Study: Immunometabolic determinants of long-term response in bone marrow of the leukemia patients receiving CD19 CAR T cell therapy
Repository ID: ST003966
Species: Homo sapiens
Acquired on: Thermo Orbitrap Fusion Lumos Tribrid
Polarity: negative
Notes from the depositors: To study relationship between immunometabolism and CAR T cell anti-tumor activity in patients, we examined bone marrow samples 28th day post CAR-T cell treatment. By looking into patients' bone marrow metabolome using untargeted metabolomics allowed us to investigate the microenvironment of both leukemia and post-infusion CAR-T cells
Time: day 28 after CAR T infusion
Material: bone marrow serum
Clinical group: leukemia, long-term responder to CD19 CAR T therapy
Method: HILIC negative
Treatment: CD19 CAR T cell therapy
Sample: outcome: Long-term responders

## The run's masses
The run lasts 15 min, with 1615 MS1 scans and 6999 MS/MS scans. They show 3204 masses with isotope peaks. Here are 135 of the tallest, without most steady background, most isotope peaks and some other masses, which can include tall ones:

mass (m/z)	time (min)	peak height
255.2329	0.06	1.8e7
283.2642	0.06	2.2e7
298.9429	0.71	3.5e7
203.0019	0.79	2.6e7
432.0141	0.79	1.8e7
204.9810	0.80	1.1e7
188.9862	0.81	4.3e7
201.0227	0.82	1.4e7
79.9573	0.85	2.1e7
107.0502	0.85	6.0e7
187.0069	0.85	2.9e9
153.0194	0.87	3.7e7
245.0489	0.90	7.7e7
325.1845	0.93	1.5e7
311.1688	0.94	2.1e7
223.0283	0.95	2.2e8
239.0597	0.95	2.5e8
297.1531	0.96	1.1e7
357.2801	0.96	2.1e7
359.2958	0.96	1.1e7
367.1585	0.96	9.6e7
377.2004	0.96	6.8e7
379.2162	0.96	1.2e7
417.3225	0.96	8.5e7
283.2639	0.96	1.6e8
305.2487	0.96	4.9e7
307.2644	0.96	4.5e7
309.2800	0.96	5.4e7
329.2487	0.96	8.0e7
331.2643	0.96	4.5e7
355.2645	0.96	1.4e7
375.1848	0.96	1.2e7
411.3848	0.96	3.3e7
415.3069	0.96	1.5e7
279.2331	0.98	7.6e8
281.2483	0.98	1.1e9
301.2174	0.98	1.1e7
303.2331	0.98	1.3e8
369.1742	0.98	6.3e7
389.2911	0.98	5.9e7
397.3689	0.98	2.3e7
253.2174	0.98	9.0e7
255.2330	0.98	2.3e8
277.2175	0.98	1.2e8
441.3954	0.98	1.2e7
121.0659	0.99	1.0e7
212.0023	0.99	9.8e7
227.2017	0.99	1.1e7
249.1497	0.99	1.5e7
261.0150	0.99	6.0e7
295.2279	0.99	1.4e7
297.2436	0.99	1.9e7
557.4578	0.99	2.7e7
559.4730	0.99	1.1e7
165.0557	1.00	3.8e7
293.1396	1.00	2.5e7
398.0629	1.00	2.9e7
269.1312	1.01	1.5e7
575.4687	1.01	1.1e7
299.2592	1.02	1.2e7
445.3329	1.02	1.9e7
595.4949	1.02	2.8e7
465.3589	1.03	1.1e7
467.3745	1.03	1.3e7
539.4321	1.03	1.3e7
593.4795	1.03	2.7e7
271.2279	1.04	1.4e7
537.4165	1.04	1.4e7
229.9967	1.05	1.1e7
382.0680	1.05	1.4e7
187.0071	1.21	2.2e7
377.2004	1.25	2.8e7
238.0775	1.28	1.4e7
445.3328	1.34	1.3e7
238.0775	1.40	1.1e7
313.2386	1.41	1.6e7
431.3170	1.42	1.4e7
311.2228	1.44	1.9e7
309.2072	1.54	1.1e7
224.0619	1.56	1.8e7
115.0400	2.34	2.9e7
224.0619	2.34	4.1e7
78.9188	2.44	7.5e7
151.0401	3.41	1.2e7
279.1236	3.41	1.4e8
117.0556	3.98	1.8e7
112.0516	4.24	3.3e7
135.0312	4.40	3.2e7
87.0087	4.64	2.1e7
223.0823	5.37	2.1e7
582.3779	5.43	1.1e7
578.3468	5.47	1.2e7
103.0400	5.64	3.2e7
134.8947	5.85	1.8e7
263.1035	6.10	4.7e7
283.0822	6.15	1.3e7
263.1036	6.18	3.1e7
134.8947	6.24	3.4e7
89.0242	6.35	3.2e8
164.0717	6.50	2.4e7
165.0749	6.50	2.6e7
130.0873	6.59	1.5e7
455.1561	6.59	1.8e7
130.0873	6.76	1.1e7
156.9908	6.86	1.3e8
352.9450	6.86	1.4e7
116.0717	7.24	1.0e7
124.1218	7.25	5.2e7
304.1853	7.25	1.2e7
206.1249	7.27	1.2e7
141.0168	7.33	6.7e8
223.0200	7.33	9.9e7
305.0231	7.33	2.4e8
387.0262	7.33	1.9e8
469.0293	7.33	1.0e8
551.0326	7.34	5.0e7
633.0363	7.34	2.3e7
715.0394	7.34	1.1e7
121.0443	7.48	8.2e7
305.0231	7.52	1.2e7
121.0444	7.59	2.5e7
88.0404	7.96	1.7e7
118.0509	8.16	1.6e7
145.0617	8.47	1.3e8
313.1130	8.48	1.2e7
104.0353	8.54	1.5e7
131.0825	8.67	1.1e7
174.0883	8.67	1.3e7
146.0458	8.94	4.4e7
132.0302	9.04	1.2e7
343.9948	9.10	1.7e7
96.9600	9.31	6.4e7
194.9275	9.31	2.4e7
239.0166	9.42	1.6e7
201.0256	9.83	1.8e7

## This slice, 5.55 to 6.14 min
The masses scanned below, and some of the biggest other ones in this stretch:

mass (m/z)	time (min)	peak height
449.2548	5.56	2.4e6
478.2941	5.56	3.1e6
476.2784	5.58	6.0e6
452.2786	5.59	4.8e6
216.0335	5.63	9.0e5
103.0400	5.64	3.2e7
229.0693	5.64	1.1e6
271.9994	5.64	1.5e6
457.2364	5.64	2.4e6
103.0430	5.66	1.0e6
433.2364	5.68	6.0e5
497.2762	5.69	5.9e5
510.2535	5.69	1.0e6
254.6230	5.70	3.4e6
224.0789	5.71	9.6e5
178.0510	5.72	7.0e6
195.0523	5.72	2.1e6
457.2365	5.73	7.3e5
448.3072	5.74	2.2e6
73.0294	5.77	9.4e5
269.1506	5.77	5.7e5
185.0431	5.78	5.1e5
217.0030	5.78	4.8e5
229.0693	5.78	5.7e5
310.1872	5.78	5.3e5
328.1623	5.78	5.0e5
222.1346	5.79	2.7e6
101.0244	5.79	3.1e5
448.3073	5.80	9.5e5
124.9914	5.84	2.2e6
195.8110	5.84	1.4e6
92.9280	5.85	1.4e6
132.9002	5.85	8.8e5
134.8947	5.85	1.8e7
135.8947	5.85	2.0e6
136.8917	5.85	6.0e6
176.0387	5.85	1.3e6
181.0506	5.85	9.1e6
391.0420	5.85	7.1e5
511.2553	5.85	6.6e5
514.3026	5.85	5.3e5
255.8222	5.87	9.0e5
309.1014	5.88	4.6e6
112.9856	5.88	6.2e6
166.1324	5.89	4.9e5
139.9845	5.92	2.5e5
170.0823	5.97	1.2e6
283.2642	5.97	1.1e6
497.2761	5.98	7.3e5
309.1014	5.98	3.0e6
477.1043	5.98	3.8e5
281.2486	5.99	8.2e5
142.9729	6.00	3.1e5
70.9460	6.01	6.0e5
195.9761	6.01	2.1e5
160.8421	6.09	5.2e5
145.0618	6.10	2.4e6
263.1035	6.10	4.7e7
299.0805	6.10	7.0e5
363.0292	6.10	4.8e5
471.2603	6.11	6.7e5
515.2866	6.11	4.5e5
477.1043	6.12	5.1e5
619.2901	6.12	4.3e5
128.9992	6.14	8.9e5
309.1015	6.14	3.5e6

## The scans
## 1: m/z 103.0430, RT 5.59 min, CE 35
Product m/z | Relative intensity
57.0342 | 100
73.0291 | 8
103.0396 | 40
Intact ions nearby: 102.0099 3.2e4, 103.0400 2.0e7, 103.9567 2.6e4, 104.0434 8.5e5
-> Unknown.

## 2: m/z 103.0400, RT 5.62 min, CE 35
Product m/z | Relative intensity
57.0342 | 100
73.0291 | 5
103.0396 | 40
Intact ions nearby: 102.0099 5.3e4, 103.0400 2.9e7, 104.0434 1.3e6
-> Ion formula C4H7O3-; adduct and structure open. (p = 1.00).
Peak formulas, by exact mass: 57.0342: C3H5O- (loss of CH2O2); 73.0291: C3H5O2- (loss of CH2O); 103.0396: C4H7O3- precursor

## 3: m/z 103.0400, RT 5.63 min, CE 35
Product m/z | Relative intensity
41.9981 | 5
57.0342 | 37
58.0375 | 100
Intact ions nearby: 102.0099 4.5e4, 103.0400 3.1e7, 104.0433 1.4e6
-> Ion formula C4H7O3-; adduct and structure open. Much of the strong signal is not assigned to this ion.

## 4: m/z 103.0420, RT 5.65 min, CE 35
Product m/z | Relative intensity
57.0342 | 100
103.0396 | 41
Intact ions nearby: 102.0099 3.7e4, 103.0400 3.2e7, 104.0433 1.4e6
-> Ion formula C4H7O3-; adduct and structure open. (p = 0.92).
Peak formulas, by exact mass: 57.0342: C3H5O- (loss of CH2O2); 103.0396: C4H7O3- precursor

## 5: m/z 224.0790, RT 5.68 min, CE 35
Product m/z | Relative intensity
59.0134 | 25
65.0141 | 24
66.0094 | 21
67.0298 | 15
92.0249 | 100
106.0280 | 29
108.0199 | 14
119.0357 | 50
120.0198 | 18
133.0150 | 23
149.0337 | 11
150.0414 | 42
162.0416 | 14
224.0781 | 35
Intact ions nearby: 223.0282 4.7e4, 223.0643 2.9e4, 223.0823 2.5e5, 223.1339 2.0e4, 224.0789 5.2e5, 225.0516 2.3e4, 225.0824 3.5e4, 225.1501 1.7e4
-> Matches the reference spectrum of Acyclovir. Formula C8H11N5O3, ion [M-H]-, structure Nc1nc2c(ncn2COCCO)c(=O)[nH]1.
Peak formulas, by exact mass: 59.0134: C2H3O2-; 65.0141: C3HN2-; 67.0298: C3H3N2-; 92.0249: C4H2N3-; 106.0280: C4H2N4-•; 108.0199: C4H2N3O-; 119.0357: C5H3N4-; 149.0337: C5H3N5O-•; 150.0414: C5H4N5O- (*n1cnc2c(=O)[nH]c(N)nc21); 162.0416: C6H4N5O- (*Cn1cnc2c(=O)[nH]c(N)nc21); 224.0781: C8H10N5O3- precursor

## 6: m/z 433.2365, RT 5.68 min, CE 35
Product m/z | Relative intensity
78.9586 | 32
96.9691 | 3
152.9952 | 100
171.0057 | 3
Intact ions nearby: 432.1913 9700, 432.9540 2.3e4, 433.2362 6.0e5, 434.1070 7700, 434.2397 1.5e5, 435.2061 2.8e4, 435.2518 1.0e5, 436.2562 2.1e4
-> C21H38O7P-; most likely C21H39O7P as [M-H]-. No structure assigned. (p = 1.00). Likely class: Glycerophospholipids.
Peak formulas, by exact mass: 78.9586: O3P-; 152.9952: C3H6O5P-

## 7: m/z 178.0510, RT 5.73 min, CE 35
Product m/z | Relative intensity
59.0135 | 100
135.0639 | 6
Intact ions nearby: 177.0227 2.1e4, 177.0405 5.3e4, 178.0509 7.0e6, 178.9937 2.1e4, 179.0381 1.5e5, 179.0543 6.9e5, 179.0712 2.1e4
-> Ion formula C9H8NO3-; adduct and structure open. (p = 1.00).
Peak formulas, by exact mass: 59.0135: C2H3O2-

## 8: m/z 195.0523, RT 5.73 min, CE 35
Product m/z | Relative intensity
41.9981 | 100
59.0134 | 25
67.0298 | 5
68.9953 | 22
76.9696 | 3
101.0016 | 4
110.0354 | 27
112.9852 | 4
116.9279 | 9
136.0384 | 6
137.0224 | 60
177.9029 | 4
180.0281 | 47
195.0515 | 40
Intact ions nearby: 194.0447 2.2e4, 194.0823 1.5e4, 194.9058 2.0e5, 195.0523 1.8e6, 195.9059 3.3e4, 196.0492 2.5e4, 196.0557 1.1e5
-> C7H7N4O3-; most likely C7H8N4O3 as [M-H]-. No structure assigned. (p = 1.00).
Candidates for C7H8N4O3 [M-H]-, with the chance of each: 45% 1,7-dimethyluric acid, Cn1c(=O)[nH]c2[nH]c(=O)n(C)c2c1=O; 11% 6,8-dihydroxy-3,7-dimethylpurin-2-one, Cn1c(=O)[nH]c(=O)c2c1[nH]c(=O)n2C; 10% 1,3-dimethyluric acid, Cn1c(=O)c2[nH]c(=O)[nH]c2n(C)c1=O; 4% Cn1c(=O)n(C)c2c(=O)[nH]c(=O)[nH]c21; 30% not listed
Peak formulas, by exact mass: 41.9981: CNO-; 59.0134: C2H3O2-; 67.0298: C3H3N2-; 110.0354: C4H4N3O- (loss of C3H3NO2); 137.0224: C5H3N3O2-•; 180.0281: C6H4N4O3-•; 195.0515: C7H7N4O3- precursor

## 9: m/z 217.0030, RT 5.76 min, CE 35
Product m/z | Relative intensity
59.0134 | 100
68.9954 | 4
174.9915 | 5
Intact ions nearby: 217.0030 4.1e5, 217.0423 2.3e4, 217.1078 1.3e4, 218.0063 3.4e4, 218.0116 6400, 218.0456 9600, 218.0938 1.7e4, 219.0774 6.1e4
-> By mass alone: 59.0134 C2H3O2-. Tentative formulas, best first: C4H11O6P2-, score 0.22.

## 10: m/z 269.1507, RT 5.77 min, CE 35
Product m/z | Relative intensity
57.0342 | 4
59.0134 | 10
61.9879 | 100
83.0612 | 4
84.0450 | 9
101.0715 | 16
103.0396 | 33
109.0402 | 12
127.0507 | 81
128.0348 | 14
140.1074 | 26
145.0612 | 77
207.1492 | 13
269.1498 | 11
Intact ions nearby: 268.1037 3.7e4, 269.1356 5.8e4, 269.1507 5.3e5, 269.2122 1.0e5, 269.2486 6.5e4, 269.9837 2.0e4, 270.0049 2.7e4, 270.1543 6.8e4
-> Ion formula C13H21N2O4-; adduct and structure open. (p = 0.99). Likely class: Carboxylic acids and derivatives.
Peak formulas, by exact mass: 57.0342: C3H5O-; 59.0134: C2H3O2-; 83.0612: C4H7N2-; 84.0450: C4H6NO-; 101.0715: C4H9N2O-; 103.0396: C4H7O3-; 109.0402: C5H5N2O-; 127.0507: C5H7N2O2-; 128.0348: C5H6NO3-; 140.1074: C8H14NO-; 145.0612: C5H9N2O3-; 207.1492: C12H19N2O- (loss of CH2O3); 269.1498: C13H21N2O4- precursor

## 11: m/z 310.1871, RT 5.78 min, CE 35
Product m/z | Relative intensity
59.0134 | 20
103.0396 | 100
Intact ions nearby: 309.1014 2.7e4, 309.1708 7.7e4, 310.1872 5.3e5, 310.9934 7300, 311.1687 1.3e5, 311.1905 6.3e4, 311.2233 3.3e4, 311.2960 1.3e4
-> Best ion formula, uncertain: C13H28NO7-. (p = 0.63).
Peak formulas, by exact mass: 59.0134: C2H3O2-; 103.0396: C4H7O3-

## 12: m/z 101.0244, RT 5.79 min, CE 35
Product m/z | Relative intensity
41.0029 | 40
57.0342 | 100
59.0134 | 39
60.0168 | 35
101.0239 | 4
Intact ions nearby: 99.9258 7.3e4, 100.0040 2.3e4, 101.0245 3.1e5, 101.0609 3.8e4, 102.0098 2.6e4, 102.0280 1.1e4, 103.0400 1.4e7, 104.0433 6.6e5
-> Ion formula C4H5O3-; adduct and structure open. Possibly formed in the source. (p = 1.00).
Peak formulas, by exact mass: 41.0029: C2HO- (loss of C2H4O2); 57.0342: C3H5O- (loss of CO2); 59.0134: C2H3O2- (loss of C2H2O); 101.0239: C4H5O3- precursor

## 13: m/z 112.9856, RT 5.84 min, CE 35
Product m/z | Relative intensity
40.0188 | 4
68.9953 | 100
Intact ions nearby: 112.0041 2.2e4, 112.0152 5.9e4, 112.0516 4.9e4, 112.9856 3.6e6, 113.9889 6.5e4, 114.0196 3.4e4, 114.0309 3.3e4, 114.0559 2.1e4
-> Tentatively Trifluoroacetic acid, O=C(O)C(F)(F)F or a related isomer (C2HF3O2, [M-H]-). (p = 0.52).
Candidates for C2HF3O2 [M-H]-, with the chance of each: 49% Trifluoroacetic acid, O=C(O)C(F)(F)F; 51% not listed
Peak formulas, by exact mass: 68.9953: CF3- (loss of CO2)

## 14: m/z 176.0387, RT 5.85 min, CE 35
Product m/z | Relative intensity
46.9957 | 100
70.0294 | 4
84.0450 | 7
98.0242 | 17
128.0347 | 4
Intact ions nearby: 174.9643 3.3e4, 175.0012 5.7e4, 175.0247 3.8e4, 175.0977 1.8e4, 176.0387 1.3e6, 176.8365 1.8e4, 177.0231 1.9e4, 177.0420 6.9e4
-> Neutral formula C6H11NO3S ([M-H]-); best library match N-formyl-l-methionine, SMILES CSCCC(N=CO)C(=O)O.
Peak formulas, by exact mass: 46.9957: CH3S-; 70.0294: C3H4NO-; 84.0450: C4H6NO- (loss of C2H4O2S); 98.0242: C4H4NO2- (loss of C2H6OS); 128.0347: C5H6NO3- (loss of CH4S)

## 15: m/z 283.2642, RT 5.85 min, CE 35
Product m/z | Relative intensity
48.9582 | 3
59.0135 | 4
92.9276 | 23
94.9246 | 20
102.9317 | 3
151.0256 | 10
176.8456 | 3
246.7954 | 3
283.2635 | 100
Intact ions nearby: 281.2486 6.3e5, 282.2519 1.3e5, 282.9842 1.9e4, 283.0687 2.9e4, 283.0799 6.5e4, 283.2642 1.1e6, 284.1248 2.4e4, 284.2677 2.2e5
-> C18H35O2-; most likely C18H36O2 as [M-H]-. No structure assigned.

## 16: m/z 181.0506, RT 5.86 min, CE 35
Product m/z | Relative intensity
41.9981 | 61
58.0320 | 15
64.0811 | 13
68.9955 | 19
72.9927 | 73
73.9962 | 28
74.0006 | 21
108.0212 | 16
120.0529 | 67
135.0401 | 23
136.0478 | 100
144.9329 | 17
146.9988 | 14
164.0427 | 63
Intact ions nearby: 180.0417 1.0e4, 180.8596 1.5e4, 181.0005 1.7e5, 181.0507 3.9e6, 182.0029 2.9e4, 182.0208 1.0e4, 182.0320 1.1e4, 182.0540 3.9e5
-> Ion formula C9H9O4-; adduct and structure open. Much of the strong signal is not assigned to this ion.

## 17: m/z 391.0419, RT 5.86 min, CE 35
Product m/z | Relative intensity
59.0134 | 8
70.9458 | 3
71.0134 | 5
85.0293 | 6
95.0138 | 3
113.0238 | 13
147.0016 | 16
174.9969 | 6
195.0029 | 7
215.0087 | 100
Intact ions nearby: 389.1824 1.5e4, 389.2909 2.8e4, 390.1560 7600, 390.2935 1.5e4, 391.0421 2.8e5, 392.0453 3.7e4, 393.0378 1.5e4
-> Precursor loses C6H8O6 to 215.0087. By mass alone: 113.0238 C5H5O3-, 85.0293 C4H5O2-, 59.0134 C2H3O2-.

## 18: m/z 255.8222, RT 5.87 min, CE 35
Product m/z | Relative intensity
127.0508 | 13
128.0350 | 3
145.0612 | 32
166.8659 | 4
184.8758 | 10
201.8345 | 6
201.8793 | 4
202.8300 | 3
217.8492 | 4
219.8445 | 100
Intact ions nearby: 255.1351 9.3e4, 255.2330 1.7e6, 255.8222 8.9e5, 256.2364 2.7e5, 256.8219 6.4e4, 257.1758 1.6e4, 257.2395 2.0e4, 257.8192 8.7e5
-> Reads as inorganic or metal-containing ion. A better scan would help confirm this. (p = 0.78) The spectrum may be mixed.

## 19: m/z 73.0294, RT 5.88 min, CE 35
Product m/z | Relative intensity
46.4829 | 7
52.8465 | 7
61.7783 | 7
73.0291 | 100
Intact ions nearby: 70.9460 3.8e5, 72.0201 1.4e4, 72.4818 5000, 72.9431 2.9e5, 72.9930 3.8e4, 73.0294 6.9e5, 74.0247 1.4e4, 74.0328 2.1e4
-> Ion formula C3H5O2-; adduct and structure open. A better scan would help confirm this.

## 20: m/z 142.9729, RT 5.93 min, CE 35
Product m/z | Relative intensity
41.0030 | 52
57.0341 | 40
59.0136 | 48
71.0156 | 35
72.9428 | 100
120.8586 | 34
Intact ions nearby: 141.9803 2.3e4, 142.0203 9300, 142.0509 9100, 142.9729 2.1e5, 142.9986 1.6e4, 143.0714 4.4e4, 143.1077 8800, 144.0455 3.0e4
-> Reads as inorganic or metal-containing ion. A better scan would help confirm this. (p = 0.78)

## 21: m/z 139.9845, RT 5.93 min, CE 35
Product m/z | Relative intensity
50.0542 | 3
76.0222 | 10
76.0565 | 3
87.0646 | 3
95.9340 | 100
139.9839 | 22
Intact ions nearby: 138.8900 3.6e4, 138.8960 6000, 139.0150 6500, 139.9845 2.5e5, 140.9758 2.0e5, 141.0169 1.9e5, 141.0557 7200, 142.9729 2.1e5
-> C2H6NO2S2-; most likely C2H7NO2S2 as [M-H]-. No structure assigned. (p = 0.92).
Candidates for C2H7NO2S2 [M-H]-, with the chance of each: 44% Thiotaurine, NCCS(=O)(O)=S; 17% [hydroxysulfonothioyl(methyl)amino]methane, CN(C)S(=O)(O)=S; 39% not listed
Peak formulas, by exact mass: 76.0222: C2H6NS- (loss of O2S); 139.9839: C2H6NO2S2- precursor

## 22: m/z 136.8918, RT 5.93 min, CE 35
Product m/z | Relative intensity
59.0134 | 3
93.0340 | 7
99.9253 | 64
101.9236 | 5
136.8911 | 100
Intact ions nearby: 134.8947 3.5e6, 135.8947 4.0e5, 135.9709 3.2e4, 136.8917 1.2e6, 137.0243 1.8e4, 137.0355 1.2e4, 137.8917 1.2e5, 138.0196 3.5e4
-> Reads as inorganic or metal-containing ion. A better scan would help confirm this. (p = 0.78)

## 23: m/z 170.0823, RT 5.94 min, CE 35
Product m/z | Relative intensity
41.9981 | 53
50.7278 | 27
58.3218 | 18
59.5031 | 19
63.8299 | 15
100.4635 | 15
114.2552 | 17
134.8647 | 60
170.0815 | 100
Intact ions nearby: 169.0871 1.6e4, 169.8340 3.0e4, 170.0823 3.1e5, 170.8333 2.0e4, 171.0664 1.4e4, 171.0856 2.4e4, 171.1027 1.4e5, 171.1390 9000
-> Ion formula C8H12NO3-; adduct and structure open. A better scan would help confirm this.

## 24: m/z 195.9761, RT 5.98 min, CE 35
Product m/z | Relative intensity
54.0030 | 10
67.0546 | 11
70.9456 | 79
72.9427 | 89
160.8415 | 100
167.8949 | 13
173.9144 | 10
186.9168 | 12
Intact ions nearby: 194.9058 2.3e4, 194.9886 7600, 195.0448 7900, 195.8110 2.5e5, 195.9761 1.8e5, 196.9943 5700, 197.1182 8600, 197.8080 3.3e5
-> Reads as inorganic or metal-containing ion. (p = 0.80) The spectrum may be mixed.

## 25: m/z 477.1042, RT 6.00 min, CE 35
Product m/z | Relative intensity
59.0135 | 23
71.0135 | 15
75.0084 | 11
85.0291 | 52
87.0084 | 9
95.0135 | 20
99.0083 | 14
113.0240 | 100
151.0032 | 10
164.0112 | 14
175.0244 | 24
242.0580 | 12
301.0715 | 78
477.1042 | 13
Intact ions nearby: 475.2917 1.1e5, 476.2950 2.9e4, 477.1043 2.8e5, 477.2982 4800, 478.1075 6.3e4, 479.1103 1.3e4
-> Ion formula C22H21O12-; adduct and structure open. (p = 1.00).
Peak formulas, by exact mass: 59.0135: C2H3O2-; 71.0135: C3H3O2-; 75.0084: C2H3O3-; 85.0291: C4H5O2-; 87.0084: C3H3O3-; 95.0135: C5H3O2-; 99.0083: C4H3O3-; 113.0240: C5H5O3-; 175.0244: C6H7O6-; 242.0580: C14H10O4-•; 477.1042: C22H21O12- precursor

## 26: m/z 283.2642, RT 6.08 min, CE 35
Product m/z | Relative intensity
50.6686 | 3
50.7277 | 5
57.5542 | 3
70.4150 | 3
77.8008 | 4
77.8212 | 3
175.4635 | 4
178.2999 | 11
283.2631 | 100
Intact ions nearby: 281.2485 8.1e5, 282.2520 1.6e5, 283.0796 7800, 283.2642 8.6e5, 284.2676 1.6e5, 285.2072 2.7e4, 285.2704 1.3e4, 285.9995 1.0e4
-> Best ion formula, uncertain: C18H35O2-. A better scan would help confirm this.

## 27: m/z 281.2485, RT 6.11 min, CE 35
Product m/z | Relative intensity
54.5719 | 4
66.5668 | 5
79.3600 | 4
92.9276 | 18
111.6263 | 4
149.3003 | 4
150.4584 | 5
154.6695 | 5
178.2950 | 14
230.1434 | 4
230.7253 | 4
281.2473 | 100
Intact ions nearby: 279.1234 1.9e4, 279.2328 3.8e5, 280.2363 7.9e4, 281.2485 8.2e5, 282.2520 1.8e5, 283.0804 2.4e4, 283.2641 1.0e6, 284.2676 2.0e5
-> Ion formula C18H33O2-; adduct and structure open. A better scan would help confirm this.

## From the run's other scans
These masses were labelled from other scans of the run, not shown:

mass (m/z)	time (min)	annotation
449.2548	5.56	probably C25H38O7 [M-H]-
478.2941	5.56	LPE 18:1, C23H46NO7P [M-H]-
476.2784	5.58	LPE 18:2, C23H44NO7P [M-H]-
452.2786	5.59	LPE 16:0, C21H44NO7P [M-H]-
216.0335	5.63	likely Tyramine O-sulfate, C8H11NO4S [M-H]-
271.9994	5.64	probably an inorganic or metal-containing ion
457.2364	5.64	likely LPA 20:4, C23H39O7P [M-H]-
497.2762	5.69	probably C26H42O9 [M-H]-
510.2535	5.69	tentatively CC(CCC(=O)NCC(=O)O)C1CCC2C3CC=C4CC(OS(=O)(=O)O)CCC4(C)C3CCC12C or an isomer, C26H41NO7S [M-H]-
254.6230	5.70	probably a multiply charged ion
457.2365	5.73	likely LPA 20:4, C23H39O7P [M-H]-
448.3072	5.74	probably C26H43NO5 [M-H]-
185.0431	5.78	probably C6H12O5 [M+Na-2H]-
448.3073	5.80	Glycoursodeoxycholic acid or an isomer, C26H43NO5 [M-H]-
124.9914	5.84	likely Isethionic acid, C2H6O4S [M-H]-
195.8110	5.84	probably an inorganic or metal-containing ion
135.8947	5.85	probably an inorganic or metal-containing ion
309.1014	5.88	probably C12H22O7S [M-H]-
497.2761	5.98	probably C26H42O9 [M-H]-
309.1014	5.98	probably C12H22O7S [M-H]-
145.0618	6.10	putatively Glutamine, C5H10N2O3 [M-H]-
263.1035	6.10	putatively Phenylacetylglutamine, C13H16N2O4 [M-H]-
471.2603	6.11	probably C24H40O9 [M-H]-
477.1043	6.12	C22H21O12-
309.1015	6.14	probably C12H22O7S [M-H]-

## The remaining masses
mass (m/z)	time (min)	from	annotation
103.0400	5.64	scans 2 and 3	C4H7O3-
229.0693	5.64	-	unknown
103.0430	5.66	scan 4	C4H7O3-
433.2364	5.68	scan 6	probably C21H39O7P [M-H]-
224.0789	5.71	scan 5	putatively Acyclovir, C8H11N5O3 [M-H]-
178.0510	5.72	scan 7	C9H8NO3-
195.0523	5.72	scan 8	probably C7H8N4O3 [M-H]-
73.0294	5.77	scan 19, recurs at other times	probably C3H5O2- (perhaps background, or a peak's tail)
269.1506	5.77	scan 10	C13H21N2O4-
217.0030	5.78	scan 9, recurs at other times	unknown (perhaps background, or a peak's tail)
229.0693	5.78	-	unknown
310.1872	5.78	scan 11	tentatively C13H28NO7-
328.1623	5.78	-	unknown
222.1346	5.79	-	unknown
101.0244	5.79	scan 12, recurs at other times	C4H5O3- (perhaps background, or a peak's tail)
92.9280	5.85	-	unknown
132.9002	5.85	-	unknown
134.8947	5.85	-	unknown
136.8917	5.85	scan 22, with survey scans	probably an isotope peak of 134.8947
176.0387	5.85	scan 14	putatively N-formyl-l-methionine, C6H11NO3S [M-H]-
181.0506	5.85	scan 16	probably C9H9O4- (the spectrum may be mixed)
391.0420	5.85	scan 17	unknown
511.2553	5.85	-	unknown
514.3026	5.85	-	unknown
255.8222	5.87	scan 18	probably an inorganic or metal-containing ion
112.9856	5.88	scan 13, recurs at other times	tentatively Trifluoroacetic acid or an isomer, C2HF3O2 [M-H]-, usually a lab contaminant (perhaps background, or a peak's tail)
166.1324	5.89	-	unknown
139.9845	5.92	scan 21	probably C2H7NO2S2 [M-H]-
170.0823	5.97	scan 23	probably C8H12NO3-
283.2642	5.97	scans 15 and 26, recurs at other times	probably C18H36O2 [M-H]- (perhaps background, or a peak's tail)
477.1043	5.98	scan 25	C22H21O12-
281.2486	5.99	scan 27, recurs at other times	probably C18H33O2- (perhaps background, or a peak's tail)
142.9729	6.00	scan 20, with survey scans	probably an isotope peak of 140.9758
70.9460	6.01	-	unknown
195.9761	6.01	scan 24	probably an inorganic or metal-containing ion
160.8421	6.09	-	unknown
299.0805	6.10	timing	probably [M+Cl]- of the molecule that gives 263.1035 (putatively Phenylacetylglutamine)
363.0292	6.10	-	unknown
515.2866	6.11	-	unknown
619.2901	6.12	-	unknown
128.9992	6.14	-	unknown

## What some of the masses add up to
- At 6.10 min, 2 masses probably come from one molecule, putatively Phenylacetylglutamine (C13H16N2O4): 263.1035 [M-H]- and 299.0805 [M+Cl]-.